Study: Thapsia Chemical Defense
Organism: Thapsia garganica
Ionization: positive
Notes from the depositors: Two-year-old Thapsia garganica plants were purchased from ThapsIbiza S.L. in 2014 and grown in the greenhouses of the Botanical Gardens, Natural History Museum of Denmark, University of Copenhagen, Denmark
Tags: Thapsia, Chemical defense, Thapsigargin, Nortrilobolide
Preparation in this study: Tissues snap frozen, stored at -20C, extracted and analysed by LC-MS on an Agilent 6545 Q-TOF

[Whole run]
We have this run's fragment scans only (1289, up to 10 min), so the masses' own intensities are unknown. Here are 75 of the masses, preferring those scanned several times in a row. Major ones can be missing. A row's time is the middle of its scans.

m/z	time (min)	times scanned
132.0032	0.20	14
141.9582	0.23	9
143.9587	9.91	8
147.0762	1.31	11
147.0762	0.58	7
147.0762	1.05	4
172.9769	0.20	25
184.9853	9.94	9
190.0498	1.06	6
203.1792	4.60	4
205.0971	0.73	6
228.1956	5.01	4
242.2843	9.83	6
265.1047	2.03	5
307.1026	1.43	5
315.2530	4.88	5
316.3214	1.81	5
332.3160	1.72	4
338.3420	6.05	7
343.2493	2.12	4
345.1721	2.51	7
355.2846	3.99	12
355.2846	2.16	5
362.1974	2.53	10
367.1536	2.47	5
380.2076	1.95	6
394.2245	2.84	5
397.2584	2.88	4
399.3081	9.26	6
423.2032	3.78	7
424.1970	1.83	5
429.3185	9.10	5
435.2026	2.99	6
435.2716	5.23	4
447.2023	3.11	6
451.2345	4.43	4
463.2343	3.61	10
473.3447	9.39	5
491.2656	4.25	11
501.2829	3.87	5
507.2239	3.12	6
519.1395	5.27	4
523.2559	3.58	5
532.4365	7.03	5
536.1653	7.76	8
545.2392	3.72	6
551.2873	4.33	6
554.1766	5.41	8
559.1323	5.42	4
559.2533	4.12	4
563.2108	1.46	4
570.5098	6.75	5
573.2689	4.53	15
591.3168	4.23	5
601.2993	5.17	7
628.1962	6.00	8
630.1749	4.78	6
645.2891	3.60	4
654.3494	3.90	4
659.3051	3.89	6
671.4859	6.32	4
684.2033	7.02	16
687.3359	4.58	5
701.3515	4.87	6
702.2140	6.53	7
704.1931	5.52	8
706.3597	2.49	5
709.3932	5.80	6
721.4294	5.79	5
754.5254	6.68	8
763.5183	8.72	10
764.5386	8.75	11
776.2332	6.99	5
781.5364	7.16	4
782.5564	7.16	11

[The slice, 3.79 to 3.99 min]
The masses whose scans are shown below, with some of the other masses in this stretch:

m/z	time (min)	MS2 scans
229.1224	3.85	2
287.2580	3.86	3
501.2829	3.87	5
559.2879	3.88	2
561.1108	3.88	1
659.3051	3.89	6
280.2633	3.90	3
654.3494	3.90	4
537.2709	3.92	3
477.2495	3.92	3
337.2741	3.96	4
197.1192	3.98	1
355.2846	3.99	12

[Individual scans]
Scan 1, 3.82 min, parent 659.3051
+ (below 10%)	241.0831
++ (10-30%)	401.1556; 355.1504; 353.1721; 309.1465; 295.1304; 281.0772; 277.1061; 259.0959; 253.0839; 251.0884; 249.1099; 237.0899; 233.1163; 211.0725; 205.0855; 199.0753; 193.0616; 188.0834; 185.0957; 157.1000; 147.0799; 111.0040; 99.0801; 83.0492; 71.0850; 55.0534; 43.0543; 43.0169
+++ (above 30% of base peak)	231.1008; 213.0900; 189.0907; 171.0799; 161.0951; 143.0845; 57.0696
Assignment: Ion C33H48NaO12+, likely [M+Na]+ of C33H48O12; structure open. A better scan would help confirm this.
Assigned peaks: 401.1556 C20H26NaO7+; 355.1504 C19H24NaO5+; 281.0772 C15H14NaO4+; 277.1061 C15H17O5+; 259.0959 C15H15O4+; 253.0839 C16H13O3+; 251.0884 C11H16NaO5+; 241.0831 C13H14NaO3+; 237.0899 C16H13O2+; 233.1163 C14H17O3+; 231.1008 C14H15O3+; 213.0900 C14H13O2+; 211.0725 C12H12NaO2+; 205.0855 C12H13O3+; 199.0753 C13H11O2+; 193.0616 C12H10NaO+; 189.0907 C12H13O2+; 185.0957 C13H13O+; 171.0799 C12H11O+; 161.0951 C11H13O+; 157.1000 C12H13+; 147.0799 C10H11O+; 143.0845 C11H11+; 111.0040 C3H4NaO3+; 99.0801 C6H11O+; 83.0492 C5H7O+; 71.0850 C5H11+; 57.0696 C4H9+; 55.0534 C4H7+; 43.0543 C3H7+; 43.0169 C2H3O+
Chance of each structure for C33H48O12 [M+Na]+: 0.08 CC=C(C)C(=O)OC1C(C)=C2C(C1OC(=O)CCCCCC)C(C)(OC(C)=O)CC(OC(=O)CCC)C1(O)C2OC(=O)C1(C)O (in silico); 0.06 CC=C(C)C(=O)OC1C(C)=C2C(C1OC(=O)CCCCCCC)C(C)(OC(C)=O)CC(OC(=O)CC)C1(O)C2OC(=O)C1(C)O; 0.04 CC=C(C)C(=O)OC1C(C)=C2C(C1OC(=O)CCCCC)C(C)(OC(C)=O)CC(OC(=O)CCC)C1(O)C2OC2OCOC21C; 0.82 something else

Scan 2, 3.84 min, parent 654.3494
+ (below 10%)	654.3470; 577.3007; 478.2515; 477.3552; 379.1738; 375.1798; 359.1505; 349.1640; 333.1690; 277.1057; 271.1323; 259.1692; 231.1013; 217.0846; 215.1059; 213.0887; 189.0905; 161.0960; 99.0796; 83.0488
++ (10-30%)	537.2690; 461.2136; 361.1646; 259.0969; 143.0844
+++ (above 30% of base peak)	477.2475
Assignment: Appears at about the same time as scan 1, and the two masses fit one molecule, C33H48O12, as [M+Na]+ there and [M+NH4]+ here. So this ion is probably C33H52NO12+.
Assigned peaks: 654.3470 C33H52NO12+ (precursor); 577.3007 C31H45O10+ (C2H7NO2 lost); 537.2690 C28H41O10+; 477.2475 C26H37O8+; 461.2136 C25H33O8+; 379.1738 C20H27O7+; 375.1798 C21H27O6+; 361.1646 C20H25O6+; 349.1640 C19H25O6+; 333.1690 C19H25O5+; 277.1057 C15H17O5+; 271.1323 C17H19O3+; 259.1692 C17H23O2+; 259.0969 C18H13NO+•; 231.1013 C14H15O3+; 217.0846 C13H13O3+; 161.0960 C11H13O+; 143.0844 C11H11+
Chance of each structure for C33H48O12 [M+NH4]+: 0.08 CC=C(C)C(=O)OC1C(C)=C2C(C1OC(=O)CCCCC)C(C)(OC(C)=O)CC(OC(=O)C(C)CC)C1(O)C2OC(=O)C1(C)O (in silico); 0.05 CC=C(C)C(=O)OC1C(C)=C2C(C1OC(=O)CCCCCCC)C(C)(OC(C)=O)CC(OC(=O)CC)C1(O)C2OC(=O)C1(C)O; 0.03 CC=C(C)C(=O)OC1C(C)=C2C(C1OC(=O)CCCCC)C(C)(OC(C)=O)CC(OC(=O)CCC)C1(O)C2OC2OCOC21C; 0.84 something else

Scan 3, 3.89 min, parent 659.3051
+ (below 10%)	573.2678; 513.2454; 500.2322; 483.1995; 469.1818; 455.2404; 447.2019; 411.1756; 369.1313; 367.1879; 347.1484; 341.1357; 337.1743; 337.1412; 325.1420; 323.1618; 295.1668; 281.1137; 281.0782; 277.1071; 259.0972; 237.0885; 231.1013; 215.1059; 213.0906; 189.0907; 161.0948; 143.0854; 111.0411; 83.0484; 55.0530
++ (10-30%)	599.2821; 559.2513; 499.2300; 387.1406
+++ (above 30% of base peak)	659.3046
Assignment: Ion C33H48NaO12+, likely [M+Na]+ of C33H48O12; structure open.
Assigned peaks: 659.3046 C33H48NaO12+ (precursor); 573.2678 C31H41O10+; 483.1995 C25H32NaO8+; 469.1818 C24H30NaO8+; 447.2019 C24H31O8+; 411.1756 C22H28NaO6+; 347.1484 C19H23O6+; 337.1743 C20H26NaO3+; 325.1420 C20H21O4+; 281.1137 C16H18NaO3+; 277.1071 C15H17O5+; 237.0885 C14H14NaO2+; 231.1013 C14H15O3+; 215.1059 C14H15O2+; 213.0906 C14H13O2+; 189.0907 C12H13O2+; 161.0948 C11H13O+; 143.0854 C11H11+; 111.0411 C4H8NaO2+; 83.0484 C5H7O+
Chance of each structure for C33H48O12 [M+Na]+: 0.11 CC=C(C)C(=O)OC1C(C)=C2C(C1OC(=O)CCCCCC)C(C)(OC(C)=O)CC(OC(=O)CCC)C1(O)C2OC(=O)C1(C)O (in silico); 0.08 CC=C(C)C(=O)OC1C(C)=C2C(C1OC(=O)CCCCCCC)C(C)(OC(C)=O)CC(OC(=O)CC)C1(O)C2OC(=O)C1(C)O; 0.06 CC=C(C)C(=O)OC1C(C)=C2C(C1OC(=O)CCCCC)C(C)(OC(C)=O)CC(OC(=O)CCC)C1(O)C2OC2OCOC21C; 0.75 something else

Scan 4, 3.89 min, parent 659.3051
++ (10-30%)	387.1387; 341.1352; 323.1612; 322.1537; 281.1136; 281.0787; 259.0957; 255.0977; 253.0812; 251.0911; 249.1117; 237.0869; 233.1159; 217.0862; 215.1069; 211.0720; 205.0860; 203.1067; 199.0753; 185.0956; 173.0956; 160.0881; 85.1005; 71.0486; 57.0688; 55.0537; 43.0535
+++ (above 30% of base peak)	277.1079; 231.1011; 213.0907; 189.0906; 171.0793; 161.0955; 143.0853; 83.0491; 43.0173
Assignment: Ion C33H48NaO12+, likely [M+Na]+ of C33H48O12; structure open. A better scan would help confirm this.
Assigned peaks: 387.1387 C19H24NaO7+; 281.1136 C16H18NaO3+; 259.0957 C15H15O4+; 255.0977 C14H16NaO3+; 253.0812 C14H14NaO3+; 251.0911 C13H15O5+; 249.1117 C14H17O4+; 237.0869 C14H14NaO2+; 233.1159 C14H17O3+; 231.1011 C14H15O3+; 217.0862 C13H13O3+; 215.1069 C14H15O2+; 213.0907 C14H13O2+; 211.0720 C12H12NaO2+; 205.0860 C12H13O3+; 203.1067 C13H15O2+; 199.0753 C13H11O2+; 189.0906 C12H13O2+; 185.0956 C13H13O+; 173.0956 C12H13O+; 171.0793 C12H11O+; 161.0955 C11H13O+; 160.0881 C11H12O+•; 143.0853 C11H11+; 85.1005 C6H13+; 83.0491 C5H7O+; 71.0486 C4H7O+; 57.0688 C4H9+; 55.0537 C4H7+; 43.0535 C3H7+; 43.0173 C2H3O+
Chance of each structure for C33H48O12 [M+Na]+: 0.08 CC=C(C)C(=O)OC1C(C)=C2C(C1OC(=O)CCCCCC)C(C)(OC(C)=O)CC(OC(=O)CCC)C1(O)C2OC(=O)C1(C)O (in silico); 0.06 CC=C(C)C(=O)OC1C(C)=C2C(C1OC(=O)CCCCCCC)C(C)(OC(C)=O)CC(OC(=O)CC)C1(O)C2OC(=O)C1(C)O; 0.04 CC=C(C)C(=O)OC1C(C)=C2C(C1OC(=O)CCCCC)C(C)(OC(C)=O)CC(OC(=O)CCC)C1(O)C2OC2OCOC21C; 0.82 something else

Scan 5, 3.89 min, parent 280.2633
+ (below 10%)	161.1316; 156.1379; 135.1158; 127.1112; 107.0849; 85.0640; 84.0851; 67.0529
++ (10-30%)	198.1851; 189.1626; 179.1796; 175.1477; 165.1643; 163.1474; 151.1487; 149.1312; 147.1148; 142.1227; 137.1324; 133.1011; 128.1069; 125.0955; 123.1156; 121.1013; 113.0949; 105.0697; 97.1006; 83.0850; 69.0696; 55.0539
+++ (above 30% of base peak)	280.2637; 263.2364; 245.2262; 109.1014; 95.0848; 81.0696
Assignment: The ion is C18H34NO+.
Assigned peaks: 280.2637 C18H34NO+ (precursor); 263.2364 C18H31O+ (NH3 lost); 245.2262 C18H29+ (H2O + NH3 lost); 198.1851 C12H24NO+ (C6H10 lost); 179.1796 C13H23+; 163.1474 C12H19+; 156.1379 C9H18NO+; 149.1312 C11H17+; 142.1227 C8H16NO+; 137.1324 C10H17+; 135.1158 C10H15+; 133.1011 C10H13+; 128.1069 C7H14NO+; 127.1112 C8H15O+; 125.0955 C8H13O+; 123.1156 C9H15+; 121.1013 C9H13+; 113.0949 C7H13O+; 109.1014 C8H13+; 107.0849 C8H11+; 105.0697 C8H9+; 97.1006 C7H13+; 95.0848 C7H11+; 85.0640 C5H9O+; 83.0850 C6H11+; 81.0696 C6H9+; 69.0696 C5H9+; 55.0539 C4H7+

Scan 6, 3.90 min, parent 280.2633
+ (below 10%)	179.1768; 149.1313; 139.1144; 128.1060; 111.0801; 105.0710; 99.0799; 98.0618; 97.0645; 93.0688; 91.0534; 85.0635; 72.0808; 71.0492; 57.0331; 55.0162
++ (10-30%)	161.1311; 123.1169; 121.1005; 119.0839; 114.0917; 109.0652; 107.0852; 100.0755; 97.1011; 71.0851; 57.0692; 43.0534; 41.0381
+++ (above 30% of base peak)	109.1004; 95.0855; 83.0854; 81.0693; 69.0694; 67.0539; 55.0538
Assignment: The ion is C18H34NO+. Likely class: Fatty Acyls.
Assigned peaks: 149.1313 C11H17+; 128.1060 C7H14NO+; 123.1169 C9H15+; 121.1005 C9H13+; 114.0917 C6H12NO+; 111.0801 C7H11O+; 109.1004 C8H13+; 109.0652 C7H9O+; 107.0852 C8H11+; 100.0755 C5H10NO+; 99.0799 C6H11O+; 97.1011 C7H13+; 97.0645 C6H9O+; 95.0855 C7H11+; 93.0688 C7H9+; 91.0534 C7H7+; 85.0635 C5H9O+; 83.0854 C6H11+; 81.0693 C6H9+; 72.0808 C4H10N+; 71.0851 C5H11+; 71.0492 C4H7O+; 69.0694 C5H9+; 67.0539 C5H7+; 57.0692 C4H9+; 57.0331 C3H5O+; 55.0538 C4H7+; 43.0534 C3H7+; 41.0381 C3H5+

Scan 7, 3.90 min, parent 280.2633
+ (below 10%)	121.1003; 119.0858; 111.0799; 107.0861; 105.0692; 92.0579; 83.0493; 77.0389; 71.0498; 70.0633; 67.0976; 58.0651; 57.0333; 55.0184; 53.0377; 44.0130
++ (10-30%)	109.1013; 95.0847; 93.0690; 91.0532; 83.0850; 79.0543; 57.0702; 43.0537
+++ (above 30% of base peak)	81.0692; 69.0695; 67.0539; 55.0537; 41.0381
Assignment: The ion is C18H34NO+.
Assigned peaks: 119.0858 C9H11+; 109.1013 C8H13+; 105.0692 C8H9+; 95.0847 C7H11+; 93.0690 C7H9+; 91.0532 C7H7+; 83.0850 C6H11+; 81.0692 C6H9+; 79.0543 C6H7+; 69.0695 C5H9+; 67.0539 C5H7+; 57.0702 C4H9+; 55.0537 C4H7+; 55.0184 C3H3O+; 53.0377 C4H5+; 44.0130 CH2NO+; 43.0537 C3H7+; 41.0381 C3H5+

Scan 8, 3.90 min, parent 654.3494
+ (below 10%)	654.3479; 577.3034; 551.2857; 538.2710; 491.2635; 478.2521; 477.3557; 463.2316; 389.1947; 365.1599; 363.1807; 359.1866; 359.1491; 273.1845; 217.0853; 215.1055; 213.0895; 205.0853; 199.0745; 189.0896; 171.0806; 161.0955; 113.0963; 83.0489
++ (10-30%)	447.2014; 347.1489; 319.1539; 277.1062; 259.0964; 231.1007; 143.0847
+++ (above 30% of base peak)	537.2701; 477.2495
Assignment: Elutes with scan 1, and the two masses fit one molecule, C33H48O12, as [M+Na]+ there and [M+NH4]+ here. That would make the ion C33H52NO12+.
Assigned peaks: 654.3479 C33H52NO12+ (precursor); 537.2701 C31H39NO7+•; 491.2635 C27H39O8+; 447.2014 C24H31O8+; 365.1599 C19H25O7+; 347.1489 C19H23O6+; 319.1539 C18H23O5+; 277.1062 C15H17O5+; 259.0964 C15H15O4+; 231.1007 C14H15O3+; 217.0853 C13H13O3+; 189.0896 C12H13O2+; 161.0955 C11H13O+; 143.0847 C11H11+; 113.0963 C7H13O+; 83.0489 C5H7O+

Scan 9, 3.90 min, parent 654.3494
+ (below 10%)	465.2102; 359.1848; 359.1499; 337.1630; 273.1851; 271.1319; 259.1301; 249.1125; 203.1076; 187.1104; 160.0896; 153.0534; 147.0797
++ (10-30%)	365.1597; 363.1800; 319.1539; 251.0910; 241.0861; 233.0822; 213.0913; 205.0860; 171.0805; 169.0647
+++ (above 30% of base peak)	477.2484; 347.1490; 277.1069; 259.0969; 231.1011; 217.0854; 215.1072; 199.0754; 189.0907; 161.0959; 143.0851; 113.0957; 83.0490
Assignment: Comes out with scan 1, and together they fit one molecule, C33H48O12, as [M+Na]+ there and [M+NH4]+ here. That would make the ion C33H52NO12+.
Assigned peaks: 477.2484 C26H37O8+; 465.2102 C24H33O9+; 365.1597 C19H25O7+; 363.1800 C20H27O6+; 359.1848 C21H27O5+; 347.1490 C19H23O6+; 337.1630 C18H25O6+; 319.1539 C18H23O5+; 277.1069 C15H17O5+; 273.1851 C18H25O2+; 271.1319 C17H19O3+; 259.0969 C18H13NO+•; 251.0910 C13H15O5+; 241.0861 C15H13O3+; 233.0822 C16H11NO+•; 231.1011 C14H15O3+; 217.0854 C13H13O3+; 205.0860 C12H13O3+; 199.0754 C13H11O2+; 189.0907 C12H13O2+; 187.1104 C13H15O+; 171.0805 C12H11O+; 169.0647 C12H9O+; 161.0959 C11H13O+; 153.0534 C8H9O3+; 147.0797 C10H11O+; 143.0851 C11H11+; 113.0957 C7H13O+; 83.0490 C5H7O+

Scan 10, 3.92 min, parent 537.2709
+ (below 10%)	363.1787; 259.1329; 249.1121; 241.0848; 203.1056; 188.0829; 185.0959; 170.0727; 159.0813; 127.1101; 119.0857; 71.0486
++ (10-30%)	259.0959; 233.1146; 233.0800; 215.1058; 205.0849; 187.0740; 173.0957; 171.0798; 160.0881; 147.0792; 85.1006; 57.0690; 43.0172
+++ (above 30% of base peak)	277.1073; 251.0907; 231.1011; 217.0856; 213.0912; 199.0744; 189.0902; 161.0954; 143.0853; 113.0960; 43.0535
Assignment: Ion C28H41O10+, likely [M+H]+ of C28H40O10; structure open.
Assigned peaks: 363.1787 C20H27O6+; 277.1073 C15H17O5+; 259.1329 C16H19O3+; 259.0959 C15H15O4+; 251.0907 C13H15O5+; 249.1121 C14H17O4+; 241.0848 C15H13O3+; 233.0800 C13H13O4+; 231.1011 C14H15O3+; 217.0856 C13H13O3+; 215.1058 C14H15O2+; 213.0912 C14H13O2+; 205.0849 C12H13O3+; 203.1056 C13H15O2+; 199.0744 C13H11O2+; 189.0902 C12H13O2+; 187.0740 C12H11O2+; 185.0959 C13H13O+; 173.0957 C12H13O+; 171.0798 C12H11O+; 161.0954 C11H13O+; 160.0881 C11H12O+•; 147.0792 C10H11O+; 143.0853 C11H11+; 119.0857 C9H11+; 113.0960 C7H13O+; 85.1006 C6H13+; 71.0486 C4H7O+; 57.0690 C4H9+; 43.0535 C3H7+; 43.0172 C2H3O+

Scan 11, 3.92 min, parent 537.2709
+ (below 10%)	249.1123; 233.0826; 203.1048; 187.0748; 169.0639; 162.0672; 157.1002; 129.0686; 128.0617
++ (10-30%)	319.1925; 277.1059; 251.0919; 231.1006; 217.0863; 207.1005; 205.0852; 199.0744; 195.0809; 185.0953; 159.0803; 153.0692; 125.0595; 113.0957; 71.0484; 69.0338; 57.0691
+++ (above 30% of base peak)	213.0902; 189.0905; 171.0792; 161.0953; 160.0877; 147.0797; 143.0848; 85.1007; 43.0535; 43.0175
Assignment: Ion C28H41O10+, likely [M+H]+ of C28H40O10; structure open.
Assigned peaks: 277.1059 C15H17O5+; 249.1123 C14H17O4+; 231.1006 C14H15O3+; 213.0902 C14H13O2+; 207.1005 C12H15O3+; 205.0852 C12H13O3+; 199.0744 C13H11O2+; 189.0905 C12H13O2+; 187.0748 C12H11O2+; 185.0953 C13H13O+; 171.0792 C12H11O+; 169.0639 C12H9O+; 161.0953 C11H13O+; 160.0877 C11H12O+•; 159.0803 C11H11O+; 157.1002 C12H13+; 153.0692 C12H9+; 147.0797 C10H11O+; 143.0848 C11H11+; 129.0686 C10H9+; 125.0595 C7H9O2+; 113.0957 C7H13O+; 85.1007 C6H13+; 71.0484 C4H7O+; 69.0338 C4H5O+; 57.0691 C4H9+; 43.0535 C3H7+; 43.0175 C2H3O+

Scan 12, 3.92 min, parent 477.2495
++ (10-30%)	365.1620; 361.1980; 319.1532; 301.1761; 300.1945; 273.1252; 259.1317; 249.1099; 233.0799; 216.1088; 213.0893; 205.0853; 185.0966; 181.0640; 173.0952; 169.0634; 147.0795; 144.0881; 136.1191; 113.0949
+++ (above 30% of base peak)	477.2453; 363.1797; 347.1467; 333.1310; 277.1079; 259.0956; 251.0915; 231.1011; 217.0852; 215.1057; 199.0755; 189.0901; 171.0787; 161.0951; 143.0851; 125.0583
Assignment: The ion is C26H37O8+. May be an in-source fragment.
Assigned peaks: 477.2453 C26H37O8+ (precursor); 363.1797 C20H27O6+; 361.1980 C21H29O5+; 347.1467 C19H23O6+; 333.1310 C18H21O6+; 319.1532 C18H23O5+; 259.1317 C16H19O3+; 259.0956 C15H15O4+; 251.0915 C13H15O5+; 249.1099 C14H17O4+; 233.0799 C13H13O4+; 231.1011 C14H15O3+; 217.0852 C13H13O3+; 215.1057 C14H15O2+; 213.0893 C14H13O2+; 205.0853 C12H13O3+; 199.0755 C13H11O2+; 189.0901 C12H13O2+; 181.0640 C13H9O+; 173.0952 C12H13O+; 169.0634 C12H9O+; 161.0951 C11H13O+; 147.0795 C10H11O+; 143.0851 C11H11+; 125.0583 C7H9O2+; 113.0949 C7H13O+

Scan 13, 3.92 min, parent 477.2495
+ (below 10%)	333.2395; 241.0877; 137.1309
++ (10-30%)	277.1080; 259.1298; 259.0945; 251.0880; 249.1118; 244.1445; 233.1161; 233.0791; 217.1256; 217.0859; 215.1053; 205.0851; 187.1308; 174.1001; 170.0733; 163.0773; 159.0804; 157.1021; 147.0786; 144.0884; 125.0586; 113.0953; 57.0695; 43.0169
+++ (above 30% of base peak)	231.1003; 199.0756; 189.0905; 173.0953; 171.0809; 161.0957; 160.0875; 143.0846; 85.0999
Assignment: The ion is C26H37O8+. May be an in-source fragment.
Assigned peaks: 333.2395 C21H33O3+; 259.0945 C15H15O4+; 249.1118 C14H17O4+; 244.1445 C16H20O2+•; 233.1161 C14H17O3+; 233.0791 C13H13O4+; 231.1003 C14H15O3+; 217.0859 C13H13O3+; 215.1053 C14H15O2+; 205.0851 C12H13O3+; 199.0756 C13H11O2+; 189.0905 C12H13O2+; 173.0953 C12H13O+; 161.0957 C11H13O+; 160.0875 C11H12O+•; 159.0804 C11H11O+; 143.0846 C11H11+; 125.0586 C7H9O2+; 113.0953 C7H13O+; 85.0999 C6H13+; 57.0695 C4H9+; 43.0169 C2H3O+

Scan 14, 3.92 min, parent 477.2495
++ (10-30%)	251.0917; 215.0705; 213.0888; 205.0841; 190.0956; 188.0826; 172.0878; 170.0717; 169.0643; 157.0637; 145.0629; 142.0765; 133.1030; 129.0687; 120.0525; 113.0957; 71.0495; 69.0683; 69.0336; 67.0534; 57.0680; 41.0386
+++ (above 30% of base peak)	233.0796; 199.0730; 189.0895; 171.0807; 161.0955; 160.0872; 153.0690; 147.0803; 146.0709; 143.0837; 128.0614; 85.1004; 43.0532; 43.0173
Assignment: Ion formula probably C26H37O8+. May be an in-source fragment.
Assigned peaks: 251.0917 C13H15O5+; 233.0796 C13H13O4+; 215.0705 C13H11O3+; 205.0841 C12H13O3+; 189.0895 C12H13O2+; 188.0826 C12H12O2+•; 172.0878 C12H12O+•; 171.0807 C12H11O+; 170.0717 C12H10O+•; 169.0643 C12H9O+; 161.0955 C11H13O+; 160.0872 C11H12O+•; 157.0637 C11H9O+; 153.0690 C12H9+; 147.0803 C10H11O+; 142.0765 C11H10+•; 129.0687 C10H9+; 128.0614 C10H8+•; 113.0957 C7H13O+; 85.1004 C6H13+; 71.0495 C4H7O+; 69.0336 C4H5O+; 67.0534 C5H7+; 43.0532 C3H7+; 43.0173 C2H3O+; 41.0386 C3H5+

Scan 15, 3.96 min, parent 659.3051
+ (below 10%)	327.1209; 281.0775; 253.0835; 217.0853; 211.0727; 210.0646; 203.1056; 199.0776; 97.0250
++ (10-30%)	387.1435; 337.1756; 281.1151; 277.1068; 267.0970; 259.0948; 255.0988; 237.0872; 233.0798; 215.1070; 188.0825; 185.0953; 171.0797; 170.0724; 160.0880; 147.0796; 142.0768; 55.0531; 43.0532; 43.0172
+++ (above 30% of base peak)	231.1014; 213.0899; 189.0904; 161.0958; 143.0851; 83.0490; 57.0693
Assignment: Ion C33H48NaO12+, likely [M+Na]+ of C33H48O12; structure open. A better scan would help confirm this.
Assigned peaks: 387.1435 C21H23O7+; 337.1756 C20H26NaO3+; 327.1209 C19H19O5+; 281.0775 C15H14NaO4+; 277.1068 C15H17O5+; 267.0970 C15H16NaO3+; 259.0948 C15H15O4+; 255.0988 C14H16NaO3+; 253.0835 C14H14NaO3+; 237.0872 C14H14NaO2+; 233.0798 C13H13O4+; 231.1014 C14H15O3+; 217.0853 C13H13O3+; 213.0899 C14H13O2+; 211.0727 C12H12NaO2+; 203.1056 C13H15O2+; 189.0904 C12H13O2+; 188.0825 C12H12O2+•; 185.0953 C13H13O+; 171.0797 C12H11O+; 170.0724 C12H10O+•; 161.0958 C11H13O+; 160.0880 C11H12O+•; 147.0796 C10H11O+; 143.0851 C11H11+; 142.0768 C11H10+•; 97.0250 C3H6NaO2+; 83.0490 C5H7O+; 57.0693 C4H9+; 55.0531 C4H7+; 43.0532 C3H7+; 43.0172 C2H3O+
Chance of each structure for C33H48O12 [M+Na]+: 0.08 CC=C(C)C(=O)OC1C(C)=C2C(C1OC(=O)CCCCCC)C(C)(OC(C)=O)CC(OC(=O)CCC)C1(O)C2OC(=O)C1(C)O (in silico); 0.06 CC=C(C)C(=O)OC1C(C)=C2C(C1OC(=O)CCCCCCC)C(C)(OC(C)=O)CC(OC(=O)CC)C1(O)C2OC(=O)C1(C)O; 0.04 CC=C(C)C(=O)OC1C(C)=C2C(C1OC(=O)CCCCC)C(C)(OC(C)=O)CC(OC(=O)CCC)C1(O)C2OC2OCOC21C; 0.82 something else

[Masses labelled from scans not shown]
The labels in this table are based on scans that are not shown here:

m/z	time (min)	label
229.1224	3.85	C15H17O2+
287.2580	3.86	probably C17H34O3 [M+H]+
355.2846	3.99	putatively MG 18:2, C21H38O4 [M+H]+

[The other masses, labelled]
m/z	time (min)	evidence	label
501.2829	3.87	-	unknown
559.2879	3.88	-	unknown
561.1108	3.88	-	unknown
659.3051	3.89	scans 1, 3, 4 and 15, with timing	probably [M+Na]+ of the molecule that gives 654.3494 (C33H48O12)
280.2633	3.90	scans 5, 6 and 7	C18H34NO+
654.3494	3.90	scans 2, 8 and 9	probably C33H48O12 [M+NH4]+
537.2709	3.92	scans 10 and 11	probably C28H40O10 [M+H]+
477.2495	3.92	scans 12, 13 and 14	probably C26H37O8+
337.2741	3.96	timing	probably [M+H-H2O]+ of the molecule that gives 355.2846 (putatively MG 18:2)
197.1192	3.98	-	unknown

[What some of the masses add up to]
- At 3.90 min, 2 masses probably come from one molecule, C33H48O12: 654.3494 [M+NH4]+ and 659.3051 [M+Na]+.
- At 3.99 min, 2 masses probably come from one molecule, putatively MG 18:2 (C21H38O4): 355.2846 [M+H]+ and 337.2741 [M+H-H2O]+.